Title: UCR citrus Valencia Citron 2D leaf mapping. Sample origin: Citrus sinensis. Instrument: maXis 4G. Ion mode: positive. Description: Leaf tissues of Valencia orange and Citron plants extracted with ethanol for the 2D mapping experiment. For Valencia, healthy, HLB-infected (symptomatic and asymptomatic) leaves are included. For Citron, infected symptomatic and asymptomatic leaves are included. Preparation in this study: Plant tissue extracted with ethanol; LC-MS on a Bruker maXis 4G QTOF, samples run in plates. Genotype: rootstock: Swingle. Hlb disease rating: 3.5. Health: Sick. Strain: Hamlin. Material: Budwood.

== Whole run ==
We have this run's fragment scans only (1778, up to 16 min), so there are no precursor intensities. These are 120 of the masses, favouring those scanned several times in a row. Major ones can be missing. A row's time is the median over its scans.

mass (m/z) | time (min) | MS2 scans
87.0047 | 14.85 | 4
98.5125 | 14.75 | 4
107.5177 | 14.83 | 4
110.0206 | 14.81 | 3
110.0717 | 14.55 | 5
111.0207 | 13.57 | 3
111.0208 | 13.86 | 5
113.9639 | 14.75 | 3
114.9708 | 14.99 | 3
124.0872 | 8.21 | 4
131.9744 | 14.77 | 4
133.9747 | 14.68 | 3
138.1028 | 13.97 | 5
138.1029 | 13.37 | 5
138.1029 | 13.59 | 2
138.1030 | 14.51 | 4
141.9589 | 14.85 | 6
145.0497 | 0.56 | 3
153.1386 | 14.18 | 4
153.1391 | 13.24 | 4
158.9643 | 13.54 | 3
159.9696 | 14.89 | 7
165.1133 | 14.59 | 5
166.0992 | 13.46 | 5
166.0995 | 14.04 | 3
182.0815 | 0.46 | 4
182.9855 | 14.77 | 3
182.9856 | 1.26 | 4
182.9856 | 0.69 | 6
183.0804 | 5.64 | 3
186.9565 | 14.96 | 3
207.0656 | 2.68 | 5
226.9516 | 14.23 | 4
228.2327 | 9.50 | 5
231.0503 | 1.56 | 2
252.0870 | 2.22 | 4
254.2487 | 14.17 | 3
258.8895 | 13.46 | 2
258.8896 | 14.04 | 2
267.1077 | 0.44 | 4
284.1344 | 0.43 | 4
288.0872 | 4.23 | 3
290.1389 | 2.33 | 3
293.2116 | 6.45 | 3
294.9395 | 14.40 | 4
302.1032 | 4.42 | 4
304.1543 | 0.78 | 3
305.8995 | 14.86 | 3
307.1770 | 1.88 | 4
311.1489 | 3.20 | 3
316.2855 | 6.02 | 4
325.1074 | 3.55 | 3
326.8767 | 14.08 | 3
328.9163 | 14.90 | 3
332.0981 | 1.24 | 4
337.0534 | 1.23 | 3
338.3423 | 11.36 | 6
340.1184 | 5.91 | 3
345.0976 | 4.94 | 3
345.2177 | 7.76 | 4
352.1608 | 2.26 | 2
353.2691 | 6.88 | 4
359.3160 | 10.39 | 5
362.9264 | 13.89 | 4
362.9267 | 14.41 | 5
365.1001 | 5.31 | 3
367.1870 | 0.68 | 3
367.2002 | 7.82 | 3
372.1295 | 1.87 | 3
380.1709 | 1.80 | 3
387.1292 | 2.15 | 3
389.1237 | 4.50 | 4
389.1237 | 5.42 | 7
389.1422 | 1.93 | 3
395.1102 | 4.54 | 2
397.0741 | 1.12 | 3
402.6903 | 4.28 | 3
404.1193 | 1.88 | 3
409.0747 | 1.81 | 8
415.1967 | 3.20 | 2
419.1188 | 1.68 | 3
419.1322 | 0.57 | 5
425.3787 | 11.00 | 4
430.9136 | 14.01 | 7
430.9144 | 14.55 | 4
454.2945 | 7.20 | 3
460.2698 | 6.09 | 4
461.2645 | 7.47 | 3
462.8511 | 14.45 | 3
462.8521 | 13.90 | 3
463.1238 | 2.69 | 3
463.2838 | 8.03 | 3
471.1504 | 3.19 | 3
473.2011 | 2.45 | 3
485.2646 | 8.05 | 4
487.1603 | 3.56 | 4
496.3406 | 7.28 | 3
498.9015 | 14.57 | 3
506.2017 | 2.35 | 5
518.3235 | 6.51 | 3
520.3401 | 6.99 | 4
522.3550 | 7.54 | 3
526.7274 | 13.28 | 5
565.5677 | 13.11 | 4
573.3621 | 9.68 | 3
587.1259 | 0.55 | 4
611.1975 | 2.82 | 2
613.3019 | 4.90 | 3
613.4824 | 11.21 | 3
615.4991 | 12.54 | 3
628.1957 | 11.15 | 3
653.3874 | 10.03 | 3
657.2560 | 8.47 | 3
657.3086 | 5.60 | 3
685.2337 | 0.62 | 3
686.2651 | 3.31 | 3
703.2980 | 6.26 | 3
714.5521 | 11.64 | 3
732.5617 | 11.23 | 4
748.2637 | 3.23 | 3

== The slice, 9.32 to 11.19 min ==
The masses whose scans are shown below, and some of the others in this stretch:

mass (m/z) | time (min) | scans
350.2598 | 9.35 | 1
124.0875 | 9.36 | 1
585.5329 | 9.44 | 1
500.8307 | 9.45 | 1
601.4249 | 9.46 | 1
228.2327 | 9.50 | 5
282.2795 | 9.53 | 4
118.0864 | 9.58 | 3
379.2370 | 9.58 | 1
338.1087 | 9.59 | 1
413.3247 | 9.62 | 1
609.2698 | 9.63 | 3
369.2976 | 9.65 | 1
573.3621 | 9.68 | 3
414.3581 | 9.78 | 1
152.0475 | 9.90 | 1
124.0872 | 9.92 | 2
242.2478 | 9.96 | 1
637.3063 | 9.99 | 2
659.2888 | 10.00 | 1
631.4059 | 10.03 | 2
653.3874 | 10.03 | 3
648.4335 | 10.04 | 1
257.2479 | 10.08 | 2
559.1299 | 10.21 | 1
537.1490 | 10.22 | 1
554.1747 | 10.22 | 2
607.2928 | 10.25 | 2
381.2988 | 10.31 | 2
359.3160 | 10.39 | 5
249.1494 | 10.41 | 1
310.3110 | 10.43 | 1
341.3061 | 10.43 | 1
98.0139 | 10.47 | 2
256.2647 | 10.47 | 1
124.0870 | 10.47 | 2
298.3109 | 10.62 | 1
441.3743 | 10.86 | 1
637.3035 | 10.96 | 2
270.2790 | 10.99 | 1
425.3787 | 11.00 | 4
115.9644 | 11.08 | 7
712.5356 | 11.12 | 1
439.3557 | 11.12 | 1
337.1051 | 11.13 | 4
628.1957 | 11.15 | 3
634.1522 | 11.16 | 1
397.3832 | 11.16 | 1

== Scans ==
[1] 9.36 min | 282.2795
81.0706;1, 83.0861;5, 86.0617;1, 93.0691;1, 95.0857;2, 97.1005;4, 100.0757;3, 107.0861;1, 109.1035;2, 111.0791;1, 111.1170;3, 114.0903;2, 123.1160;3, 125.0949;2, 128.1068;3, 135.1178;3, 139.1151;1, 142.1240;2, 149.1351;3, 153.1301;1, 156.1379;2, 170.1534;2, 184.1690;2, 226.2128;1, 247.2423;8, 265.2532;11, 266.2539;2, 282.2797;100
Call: Tentatively the lipid FA 18:1 amide (C18H35NO, [M+H]+). Confidence 0.52.
Annotated peaks: m/z 282.2797 C18H36NO+ precursor; m/z 265.2532 C18H33O+ (NH3 lost); m/z 247.2423 C18H31+ (H2O + NH3 lost); m/z 184.1690 C11H22NO+ (C7H14 lost); m/z 170.1534 C10H20NO+; m/z 156.1379 C9H18NO+; m/z 135.1178 C10H15+; m/z 128.1068 C7H14NO+; m/z 125.0949 C8H13O+; m/z 123.1160 C9H15+; m/z 114.0903 C6H12NO+; m/z 111.1170 C8H15+; m/z 111.0791 C7H11O+; m/z 107.0861 C8H11+; m/z 100.0757 C5H10NO+; m/z 97.1005 C7H13+; m/z 95.0857 C7H11+; m/z 93.0691 C7H9+; m/z 83.0861 C6H11+; m/z 81.0706 C6H9+

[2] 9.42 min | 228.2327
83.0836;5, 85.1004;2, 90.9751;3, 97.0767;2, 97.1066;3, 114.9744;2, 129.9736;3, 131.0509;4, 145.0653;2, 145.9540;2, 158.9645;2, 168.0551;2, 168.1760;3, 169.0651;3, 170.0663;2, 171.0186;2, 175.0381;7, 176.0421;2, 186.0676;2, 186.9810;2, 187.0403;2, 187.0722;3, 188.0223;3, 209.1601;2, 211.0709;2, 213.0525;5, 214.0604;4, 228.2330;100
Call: Best ion formula, uncertain: C14H30NO+. This scan alone may not settle the call.

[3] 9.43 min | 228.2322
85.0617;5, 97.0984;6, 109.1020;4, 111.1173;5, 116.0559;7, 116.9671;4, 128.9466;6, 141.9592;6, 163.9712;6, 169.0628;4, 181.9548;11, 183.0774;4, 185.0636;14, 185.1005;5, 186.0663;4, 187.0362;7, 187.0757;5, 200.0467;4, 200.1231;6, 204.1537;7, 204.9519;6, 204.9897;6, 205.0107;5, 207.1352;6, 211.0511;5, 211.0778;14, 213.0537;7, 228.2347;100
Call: Small ions: 111.1173 C8H15+. No formula scored well. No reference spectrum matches.

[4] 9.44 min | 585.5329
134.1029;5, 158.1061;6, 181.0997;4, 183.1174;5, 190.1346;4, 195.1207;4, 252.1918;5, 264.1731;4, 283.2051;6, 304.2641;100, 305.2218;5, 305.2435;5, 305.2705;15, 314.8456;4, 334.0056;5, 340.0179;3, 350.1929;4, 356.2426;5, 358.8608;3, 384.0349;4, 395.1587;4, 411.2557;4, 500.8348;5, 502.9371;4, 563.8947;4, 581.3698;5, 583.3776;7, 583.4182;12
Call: The ion is C36H70N2NaO2+. This ion alone may not settle the call. Confidence 0.98.
Annotated peaks: m/z 305.2435 C18H34NaO2+; m/z 304.2641 C20H34NO+; m/z 252.1918 C13H27NNaO2+; m/z 183.1174 C14H15+

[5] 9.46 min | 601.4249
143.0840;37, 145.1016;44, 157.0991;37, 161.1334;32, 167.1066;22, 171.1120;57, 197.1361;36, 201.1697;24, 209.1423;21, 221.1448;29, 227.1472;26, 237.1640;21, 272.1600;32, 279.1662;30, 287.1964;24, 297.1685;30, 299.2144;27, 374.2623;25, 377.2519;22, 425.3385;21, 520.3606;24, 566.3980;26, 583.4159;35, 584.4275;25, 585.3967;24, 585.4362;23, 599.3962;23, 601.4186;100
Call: Best ion formula, uncertain: C40H57O4+. This scan alone may not settle the call. Some main peaks are unassigned, so the spectrum may be mixed.

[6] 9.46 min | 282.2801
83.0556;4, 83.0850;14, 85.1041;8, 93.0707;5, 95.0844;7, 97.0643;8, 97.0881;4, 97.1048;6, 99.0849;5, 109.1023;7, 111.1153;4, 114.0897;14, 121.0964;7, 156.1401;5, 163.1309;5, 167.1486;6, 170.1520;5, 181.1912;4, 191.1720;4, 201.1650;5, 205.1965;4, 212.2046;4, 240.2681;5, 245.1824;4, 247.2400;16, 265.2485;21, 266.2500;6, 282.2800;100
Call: The ion is C18H36NO+.

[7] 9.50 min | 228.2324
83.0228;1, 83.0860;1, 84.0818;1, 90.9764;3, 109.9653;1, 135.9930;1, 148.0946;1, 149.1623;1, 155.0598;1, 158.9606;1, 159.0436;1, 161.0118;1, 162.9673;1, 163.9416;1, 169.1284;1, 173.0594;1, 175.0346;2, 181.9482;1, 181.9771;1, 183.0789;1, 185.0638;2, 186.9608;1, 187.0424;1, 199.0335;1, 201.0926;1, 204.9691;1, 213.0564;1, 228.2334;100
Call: Best ion formula, uncertain: C14H30NO+. This scan alone may not settle the call.

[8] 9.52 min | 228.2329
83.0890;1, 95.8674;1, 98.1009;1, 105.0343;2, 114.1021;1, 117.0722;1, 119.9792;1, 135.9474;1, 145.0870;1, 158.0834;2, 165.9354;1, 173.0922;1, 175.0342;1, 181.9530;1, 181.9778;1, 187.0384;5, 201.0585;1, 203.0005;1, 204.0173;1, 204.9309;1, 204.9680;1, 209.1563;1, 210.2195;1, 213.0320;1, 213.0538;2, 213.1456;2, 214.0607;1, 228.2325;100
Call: Best ion formula, uncertain: C14H30NO+. This scan alone may not settle the call.

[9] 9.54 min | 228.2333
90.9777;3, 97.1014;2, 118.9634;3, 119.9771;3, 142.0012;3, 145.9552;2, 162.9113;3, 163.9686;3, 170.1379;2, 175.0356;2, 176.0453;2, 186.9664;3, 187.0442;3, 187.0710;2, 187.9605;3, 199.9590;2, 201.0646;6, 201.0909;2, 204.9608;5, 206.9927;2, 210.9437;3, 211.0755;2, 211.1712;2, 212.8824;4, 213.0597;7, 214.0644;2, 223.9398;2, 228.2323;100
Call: Best ion formula, uncertain: C14H30NO+. This scan alone may not settle the call.

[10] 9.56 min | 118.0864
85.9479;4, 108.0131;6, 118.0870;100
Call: The ion is C5H12NO2+. This scan alone may not settle the call.

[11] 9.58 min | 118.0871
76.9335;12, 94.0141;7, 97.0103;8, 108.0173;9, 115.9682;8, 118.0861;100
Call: The ion is C5H12NO2+. This scan alone may not settle the call.

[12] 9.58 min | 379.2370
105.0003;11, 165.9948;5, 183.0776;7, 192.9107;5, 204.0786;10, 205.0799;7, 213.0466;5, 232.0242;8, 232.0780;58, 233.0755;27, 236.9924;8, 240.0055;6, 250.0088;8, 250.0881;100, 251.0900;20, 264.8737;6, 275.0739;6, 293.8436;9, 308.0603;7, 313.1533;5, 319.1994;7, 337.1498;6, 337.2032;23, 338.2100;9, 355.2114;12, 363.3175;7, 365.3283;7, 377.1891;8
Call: The ion is C24H31N2O2+.

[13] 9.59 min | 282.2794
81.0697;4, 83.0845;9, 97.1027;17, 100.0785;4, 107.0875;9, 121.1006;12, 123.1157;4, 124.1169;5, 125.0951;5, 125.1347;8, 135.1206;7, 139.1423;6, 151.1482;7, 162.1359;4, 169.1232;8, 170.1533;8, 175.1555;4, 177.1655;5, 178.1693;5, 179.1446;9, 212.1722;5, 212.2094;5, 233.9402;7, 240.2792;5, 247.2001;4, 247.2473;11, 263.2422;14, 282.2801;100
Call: Best ion formula, uncertain: C18H36NO+.

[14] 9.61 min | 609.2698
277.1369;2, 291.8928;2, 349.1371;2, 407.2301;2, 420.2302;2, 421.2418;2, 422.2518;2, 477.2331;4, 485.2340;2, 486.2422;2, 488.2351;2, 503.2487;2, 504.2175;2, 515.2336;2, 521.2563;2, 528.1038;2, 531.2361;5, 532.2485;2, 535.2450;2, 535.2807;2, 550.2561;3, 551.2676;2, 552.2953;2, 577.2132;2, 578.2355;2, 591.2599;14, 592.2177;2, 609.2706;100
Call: Best ion formula, uncertain: C35H37N4O6+. Confidence 0.60. Class: Tetrapyrroles and derivatives.
Annotated peaks: m/z 609.2706 C35H37N4O6+ precursor; m/z 591.2599 C35H35N4O5+ (H2O lost); m/z 551.2676 C33H35N4O4+ (C2H2O2 lost); m/z 531.2361 C33H31N4O3+ (C2H6O3 lost); m/z 521.2563 C32H33N4O3+ (C3H4O3 lost); m/z 515.2336 C34H31N2O3+ (CH6N2O3 lost); m/z 504.2175 C33H30NO4+; m/z 488.2351 C32H30N3O2+; m/z 349.1371 C17H21N2O6+; m/z 277.1369 C11H21N2O6+

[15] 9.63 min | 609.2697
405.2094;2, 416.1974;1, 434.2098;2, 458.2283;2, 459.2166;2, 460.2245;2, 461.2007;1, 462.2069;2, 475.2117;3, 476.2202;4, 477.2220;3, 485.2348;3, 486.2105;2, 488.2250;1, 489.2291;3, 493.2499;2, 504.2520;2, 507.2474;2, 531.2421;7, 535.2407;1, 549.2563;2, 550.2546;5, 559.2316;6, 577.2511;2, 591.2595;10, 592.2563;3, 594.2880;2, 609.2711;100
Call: Best ion formula, uncertain: C35H37N4O6+. Confidence 0.63. Class: Tetrapyrroles and derivatives.
Annotated peaks: m/z 609.2711 C35H37N4O6+ precursor; m/z 591.2595 C35H35N4O5+ (H2O lost); m/z 559.2316 C34H31N4O4+; m/z 531.2421 C33H31N4O3+ (C2H6O3 lost); m/z 493.2499 C32H33N2O3+; m/z 488.2250 C33H30NO3+; m/z 462.2069 C31H28NO3+

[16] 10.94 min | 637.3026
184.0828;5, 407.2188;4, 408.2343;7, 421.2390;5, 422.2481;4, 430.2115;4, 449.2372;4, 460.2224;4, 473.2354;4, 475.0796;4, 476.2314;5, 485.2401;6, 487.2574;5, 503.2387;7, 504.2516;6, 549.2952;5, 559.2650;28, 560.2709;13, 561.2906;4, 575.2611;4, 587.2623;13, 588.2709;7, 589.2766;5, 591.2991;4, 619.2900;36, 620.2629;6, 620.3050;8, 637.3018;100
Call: Best ion formula, uncertain: C37H41N4O6+. Confidence 0.84.
Annotated peaks: m/z 637.3018 C37H41N4O6+ precursor; m/z 619.2900 C37H39N4O5+ (H2O lost); m/z 591.2991 C36H39N4O4+ (CH2O2 lost); m/z 589.2766 C36H37N4O4+ (CH4O2 lost); m/z 587.2623 C36H35N4O4+; m/z 575.2611 C35H35N4O4+ (C2H6O2 lost); m/z 503.2387 C31H35O6+; m/z 476.2314 C31H30N3O2+; m/z 430.2115 C26H28N3O3+; m/z 422.2481 C30H32NO+; m/z 184.0828 C5H14NO6+

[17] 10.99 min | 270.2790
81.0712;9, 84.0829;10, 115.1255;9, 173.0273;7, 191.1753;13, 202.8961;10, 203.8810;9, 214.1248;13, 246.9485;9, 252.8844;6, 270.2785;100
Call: Best ion formula, uncertain: C17H36NO+. This scan alone may not settle the call.

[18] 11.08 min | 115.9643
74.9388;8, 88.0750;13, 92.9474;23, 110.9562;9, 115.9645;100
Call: Likely inorganic or metal-containing ion. This scan alone may not settle the call. Confidence 0.78.

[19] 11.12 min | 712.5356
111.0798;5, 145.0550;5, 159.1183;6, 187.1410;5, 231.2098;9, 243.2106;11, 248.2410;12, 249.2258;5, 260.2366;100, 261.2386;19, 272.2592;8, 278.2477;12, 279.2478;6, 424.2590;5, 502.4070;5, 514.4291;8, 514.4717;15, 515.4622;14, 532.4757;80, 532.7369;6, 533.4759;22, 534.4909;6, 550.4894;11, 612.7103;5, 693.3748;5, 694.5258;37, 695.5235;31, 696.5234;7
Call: Tentatively the lipid HexCer 34:3;O3 (C40H73NO9, [M+H]+). Confidence 0.65.
Annotated peaks: m/z 694.5258 C40H72NO8+ (H2O lost); m/z 534.4909 C34H64NO3+; m/z 532.4757 C34H62NO3+; m/z 502.4070 C28H56NO6+; m/z 278.2477 C18H32NO+; m/z 272.2592 C16H34NO2+; m/z 260.2366 C18H30N+; m/z 243.2106 C18H27+; m/z 231.2098 C17H27+; m/z 111.0798 C7H11O+

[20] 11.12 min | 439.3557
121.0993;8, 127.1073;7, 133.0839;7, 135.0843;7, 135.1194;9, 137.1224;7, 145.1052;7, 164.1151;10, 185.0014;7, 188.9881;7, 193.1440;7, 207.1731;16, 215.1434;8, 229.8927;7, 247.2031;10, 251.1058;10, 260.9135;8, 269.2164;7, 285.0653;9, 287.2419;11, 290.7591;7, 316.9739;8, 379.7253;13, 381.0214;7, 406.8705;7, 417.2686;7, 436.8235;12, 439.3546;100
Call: Best ion formula, uncertain: C30H47O2+. This scan alone may not settle the call.

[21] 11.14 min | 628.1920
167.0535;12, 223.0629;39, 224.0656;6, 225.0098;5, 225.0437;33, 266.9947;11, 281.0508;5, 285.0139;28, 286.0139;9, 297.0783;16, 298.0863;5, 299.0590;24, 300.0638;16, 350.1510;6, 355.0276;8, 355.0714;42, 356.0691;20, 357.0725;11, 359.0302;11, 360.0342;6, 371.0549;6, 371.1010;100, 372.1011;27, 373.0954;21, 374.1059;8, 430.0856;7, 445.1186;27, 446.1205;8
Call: Likely siloxane background ion. Confidence 0.95.

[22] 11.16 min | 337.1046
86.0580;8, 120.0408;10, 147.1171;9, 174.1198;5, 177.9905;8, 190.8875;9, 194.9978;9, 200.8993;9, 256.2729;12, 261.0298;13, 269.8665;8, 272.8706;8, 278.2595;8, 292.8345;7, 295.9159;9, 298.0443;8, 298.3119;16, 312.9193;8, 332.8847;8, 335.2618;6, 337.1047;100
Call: Best ion formula, uncertain: C18H18NaO5+. This scan alone may not settle the call.

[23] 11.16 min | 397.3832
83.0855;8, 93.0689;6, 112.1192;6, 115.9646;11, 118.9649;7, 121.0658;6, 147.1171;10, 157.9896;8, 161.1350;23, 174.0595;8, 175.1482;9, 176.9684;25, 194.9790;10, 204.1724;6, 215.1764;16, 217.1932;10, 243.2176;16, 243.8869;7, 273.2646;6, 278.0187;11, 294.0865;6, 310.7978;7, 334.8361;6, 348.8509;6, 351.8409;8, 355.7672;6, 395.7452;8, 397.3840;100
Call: Best ion formula, uncertain: C29H49+. This scan alone may not settle the call.

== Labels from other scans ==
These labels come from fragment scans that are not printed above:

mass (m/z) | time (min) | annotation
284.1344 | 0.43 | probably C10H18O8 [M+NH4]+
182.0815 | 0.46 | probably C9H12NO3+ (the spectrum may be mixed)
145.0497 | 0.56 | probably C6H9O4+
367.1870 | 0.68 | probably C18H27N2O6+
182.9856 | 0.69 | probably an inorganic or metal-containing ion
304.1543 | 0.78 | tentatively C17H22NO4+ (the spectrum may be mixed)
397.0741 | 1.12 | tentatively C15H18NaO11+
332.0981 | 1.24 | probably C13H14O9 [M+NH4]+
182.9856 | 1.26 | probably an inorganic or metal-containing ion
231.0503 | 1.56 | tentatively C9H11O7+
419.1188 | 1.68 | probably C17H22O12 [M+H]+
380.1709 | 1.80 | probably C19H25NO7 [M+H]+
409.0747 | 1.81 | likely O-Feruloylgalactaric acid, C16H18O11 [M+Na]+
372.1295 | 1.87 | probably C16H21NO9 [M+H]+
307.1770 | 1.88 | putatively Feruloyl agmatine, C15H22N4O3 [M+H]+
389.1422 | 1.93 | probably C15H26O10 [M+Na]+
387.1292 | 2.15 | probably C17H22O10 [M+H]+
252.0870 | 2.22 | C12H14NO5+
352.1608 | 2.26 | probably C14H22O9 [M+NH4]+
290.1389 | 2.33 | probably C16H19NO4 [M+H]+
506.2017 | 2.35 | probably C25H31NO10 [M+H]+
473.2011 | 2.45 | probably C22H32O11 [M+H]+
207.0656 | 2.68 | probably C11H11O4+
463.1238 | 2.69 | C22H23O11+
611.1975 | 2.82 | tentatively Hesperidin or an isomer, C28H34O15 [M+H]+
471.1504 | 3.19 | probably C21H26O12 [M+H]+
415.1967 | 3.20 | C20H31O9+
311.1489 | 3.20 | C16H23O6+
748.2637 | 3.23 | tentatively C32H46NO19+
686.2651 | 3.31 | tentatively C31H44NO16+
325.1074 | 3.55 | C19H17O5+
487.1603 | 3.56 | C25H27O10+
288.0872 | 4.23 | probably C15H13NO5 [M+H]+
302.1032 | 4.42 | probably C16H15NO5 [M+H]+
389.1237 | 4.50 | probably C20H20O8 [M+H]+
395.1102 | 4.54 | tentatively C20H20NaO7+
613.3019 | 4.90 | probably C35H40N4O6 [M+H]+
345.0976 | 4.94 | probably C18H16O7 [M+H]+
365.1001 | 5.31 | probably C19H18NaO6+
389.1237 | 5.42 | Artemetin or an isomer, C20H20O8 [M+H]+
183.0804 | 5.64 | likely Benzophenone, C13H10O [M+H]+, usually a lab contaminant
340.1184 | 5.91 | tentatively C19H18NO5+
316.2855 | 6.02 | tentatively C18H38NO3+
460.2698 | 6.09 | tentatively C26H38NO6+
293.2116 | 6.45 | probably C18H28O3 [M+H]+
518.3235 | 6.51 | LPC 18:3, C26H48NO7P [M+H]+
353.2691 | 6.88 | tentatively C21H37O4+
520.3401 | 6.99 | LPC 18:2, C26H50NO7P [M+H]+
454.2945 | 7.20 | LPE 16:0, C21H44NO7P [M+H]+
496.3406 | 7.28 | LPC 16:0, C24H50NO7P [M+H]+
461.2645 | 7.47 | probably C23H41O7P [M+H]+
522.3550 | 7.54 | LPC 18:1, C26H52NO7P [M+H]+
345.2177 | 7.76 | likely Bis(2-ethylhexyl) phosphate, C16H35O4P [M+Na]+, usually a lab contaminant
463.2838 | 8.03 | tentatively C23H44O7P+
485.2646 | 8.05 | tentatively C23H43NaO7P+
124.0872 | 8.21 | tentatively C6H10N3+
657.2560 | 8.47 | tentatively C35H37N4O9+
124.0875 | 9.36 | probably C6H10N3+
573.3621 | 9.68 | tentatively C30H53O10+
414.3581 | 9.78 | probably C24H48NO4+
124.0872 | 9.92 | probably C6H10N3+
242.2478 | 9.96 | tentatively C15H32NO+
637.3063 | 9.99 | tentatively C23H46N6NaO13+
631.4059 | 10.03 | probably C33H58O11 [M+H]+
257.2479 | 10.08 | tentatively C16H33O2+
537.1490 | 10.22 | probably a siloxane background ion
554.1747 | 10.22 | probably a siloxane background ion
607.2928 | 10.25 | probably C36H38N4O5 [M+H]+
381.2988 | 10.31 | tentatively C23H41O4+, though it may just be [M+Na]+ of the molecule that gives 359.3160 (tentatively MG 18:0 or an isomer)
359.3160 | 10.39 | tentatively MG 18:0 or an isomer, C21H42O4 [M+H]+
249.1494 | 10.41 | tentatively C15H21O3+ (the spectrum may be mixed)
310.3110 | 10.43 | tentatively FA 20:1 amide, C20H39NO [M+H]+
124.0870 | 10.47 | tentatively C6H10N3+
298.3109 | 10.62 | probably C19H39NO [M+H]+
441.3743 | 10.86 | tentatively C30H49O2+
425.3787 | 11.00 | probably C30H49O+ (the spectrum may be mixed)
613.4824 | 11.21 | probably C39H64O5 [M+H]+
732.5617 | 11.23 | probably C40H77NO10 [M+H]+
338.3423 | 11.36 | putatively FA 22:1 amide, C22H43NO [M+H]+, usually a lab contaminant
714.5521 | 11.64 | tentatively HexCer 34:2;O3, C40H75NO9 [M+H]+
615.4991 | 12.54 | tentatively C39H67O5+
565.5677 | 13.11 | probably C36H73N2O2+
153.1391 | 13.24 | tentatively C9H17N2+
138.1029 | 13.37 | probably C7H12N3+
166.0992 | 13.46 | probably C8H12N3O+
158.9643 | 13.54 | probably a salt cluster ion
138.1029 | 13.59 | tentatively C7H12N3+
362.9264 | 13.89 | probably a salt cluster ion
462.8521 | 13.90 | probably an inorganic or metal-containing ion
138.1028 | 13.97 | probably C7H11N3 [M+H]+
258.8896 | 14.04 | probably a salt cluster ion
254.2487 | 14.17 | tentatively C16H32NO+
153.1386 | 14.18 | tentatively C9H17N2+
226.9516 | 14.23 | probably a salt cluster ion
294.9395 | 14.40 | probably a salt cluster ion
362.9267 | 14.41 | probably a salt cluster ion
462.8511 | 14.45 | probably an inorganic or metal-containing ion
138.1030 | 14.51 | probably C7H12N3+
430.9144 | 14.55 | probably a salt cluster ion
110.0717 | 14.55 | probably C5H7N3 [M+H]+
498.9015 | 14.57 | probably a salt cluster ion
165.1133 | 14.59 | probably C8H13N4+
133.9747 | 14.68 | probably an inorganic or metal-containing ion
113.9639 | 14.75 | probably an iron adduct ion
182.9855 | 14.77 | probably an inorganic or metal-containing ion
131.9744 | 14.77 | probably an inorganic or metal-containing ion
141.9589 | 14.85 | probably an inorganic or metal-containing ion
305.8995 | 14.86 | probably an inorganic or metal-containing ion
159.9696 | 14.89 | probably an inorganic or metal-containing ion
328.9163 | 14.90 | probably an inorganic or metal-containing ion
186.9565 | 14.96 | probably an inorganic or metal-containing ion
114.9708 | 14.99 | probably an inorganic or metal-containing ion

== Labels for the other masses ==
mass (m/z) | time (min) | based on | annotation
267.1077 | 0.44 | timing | probably [M+H]+ of the molecule that gives 284.1344 (C10H18O8)
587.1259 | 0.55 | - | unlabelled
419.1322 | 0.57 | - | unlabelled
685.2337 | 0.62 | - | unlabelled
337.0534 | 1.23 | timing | probably [M+Na]+ of the molecule that gives 332.0981 (C13H14O9)
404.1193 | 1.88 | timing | probably [M+NH4]+ of the molecule that gives 409.0747 (likely O-Feruloylgalactaric acid)
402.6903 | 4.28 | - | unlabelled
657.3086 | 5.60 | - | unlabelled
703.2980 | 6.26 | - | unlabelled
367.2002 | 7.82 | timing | probably [M+2Na-H]+ of the molecule that gives 345.2177 (likely Bis(2-ethylhexyl) phosphate), usually a lab contaminant
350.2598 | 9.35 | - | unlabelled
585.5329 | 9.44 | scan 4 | probably C36H70N2NaO2+
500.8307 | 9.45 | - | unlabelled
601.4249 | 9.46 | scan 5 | tentatively C40H57O4+ (the spectrum may be mixed)
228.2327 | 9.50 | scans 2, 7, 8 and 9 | tentatively C14H30NO+
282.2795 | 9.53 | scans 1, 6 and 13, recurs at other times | tentatively FA 18:1 amide, C18H35NO [M+H]+, usually a lab contaminant (perhaps background, or a peak's tail)
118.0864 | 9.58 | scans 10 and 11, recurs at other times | probably C5H12NO2+ (perhaps background, or a peak's tail)
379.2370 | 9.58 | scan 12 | probably C24H31N2O2+
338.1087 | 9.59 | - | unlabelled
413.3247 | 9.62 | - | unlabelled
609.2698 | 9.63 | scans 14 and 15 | tentatively C35H37N4O6+
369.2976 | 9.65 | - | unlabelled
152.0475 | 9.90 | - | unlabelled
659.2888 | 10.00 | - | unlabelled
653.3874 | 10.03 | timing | probably [M+Na]+ of the molecule that gives 631.4059 (C33H58O11)
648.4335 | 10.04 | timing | probably [M+NH4]+ of the molecule that gives 631.4059 (C33H58O11)
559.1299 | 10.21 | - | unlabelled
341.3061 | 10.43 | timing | probably [M+H-H2O]+ of the molecule that gives 359.3160 (tentatively MG 18:0 or an isomer)
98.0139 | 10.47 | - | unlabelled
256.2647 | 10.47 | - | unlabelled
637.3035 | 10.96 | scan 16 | tentatively C37H41N4O6+
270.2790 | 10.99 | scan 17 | tentatively C17H36NO+
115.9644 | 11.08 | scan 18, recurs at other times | probably an inorganic or metal-containing ion (perhaps background, or a peak's tail)
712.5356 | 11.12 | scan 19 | tentatively HexCer 34:3;O3, C40H73NO9 [M+H]+
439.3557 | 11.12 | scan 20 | tentatively C30H47O2+
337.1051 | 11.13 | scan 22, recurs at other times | tentatively C18H18NaO5+ (perhaps background, or a peak's tail)
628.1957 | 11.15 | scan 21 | probably a siloxane background ion
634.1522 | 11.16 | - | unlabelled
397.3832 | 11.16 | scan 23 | tentatively C29H49+
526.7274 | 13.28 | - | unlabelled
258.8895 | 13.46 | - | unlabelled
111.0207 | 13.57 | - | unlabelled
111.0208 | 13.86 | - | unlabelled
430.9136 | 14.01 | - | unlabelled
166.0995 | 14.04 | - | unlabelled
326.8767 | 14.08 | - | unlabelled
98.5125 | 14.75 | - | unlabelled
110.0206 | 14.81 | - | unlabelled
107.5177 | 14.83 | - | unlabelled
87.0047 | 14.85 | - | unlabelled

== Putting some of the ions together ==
- At 0.43 min, 2 masses probably come from one molecule, C10H18O8: 284.1344 [M+NH4]+ and 267.1077 [M+H]+.
- At 1.24 min, 2 masses probably come from one molecule, C13H14O9: 332.0981 [M+NH4]+ and 337.0534 [M+Na]+.
- At 1.81 min, 2 masses probably come from one molecule, likely O-Feruloylgalactaric acid (C16H18O11): 409.0747 [M+Na]+ and 404.1193 [M+NH4]+.
- At 7.76 min, 2 masses probably come from one molecule, likely Bis(2-ethylhexyl) phosphate (C16H35O4P), usually a lab contaminant: 345.2177 [M+Na]+ and 367.2002 [M+2Na-H]+.
- At 10.03 min, 3 masses probably come from one molecule, C33H58O11: 631.4059 [M+H]+, 653.3874 [M+Na]+ and 648.4335 [M+NH4]+.
- At 10.39 min, 2 masses probably come from one molecule, tentatively MG 18:0 or an isomer (C21H42O4): 359.3160 [M+H]+ and 341.3061 [M+H-H2O]+.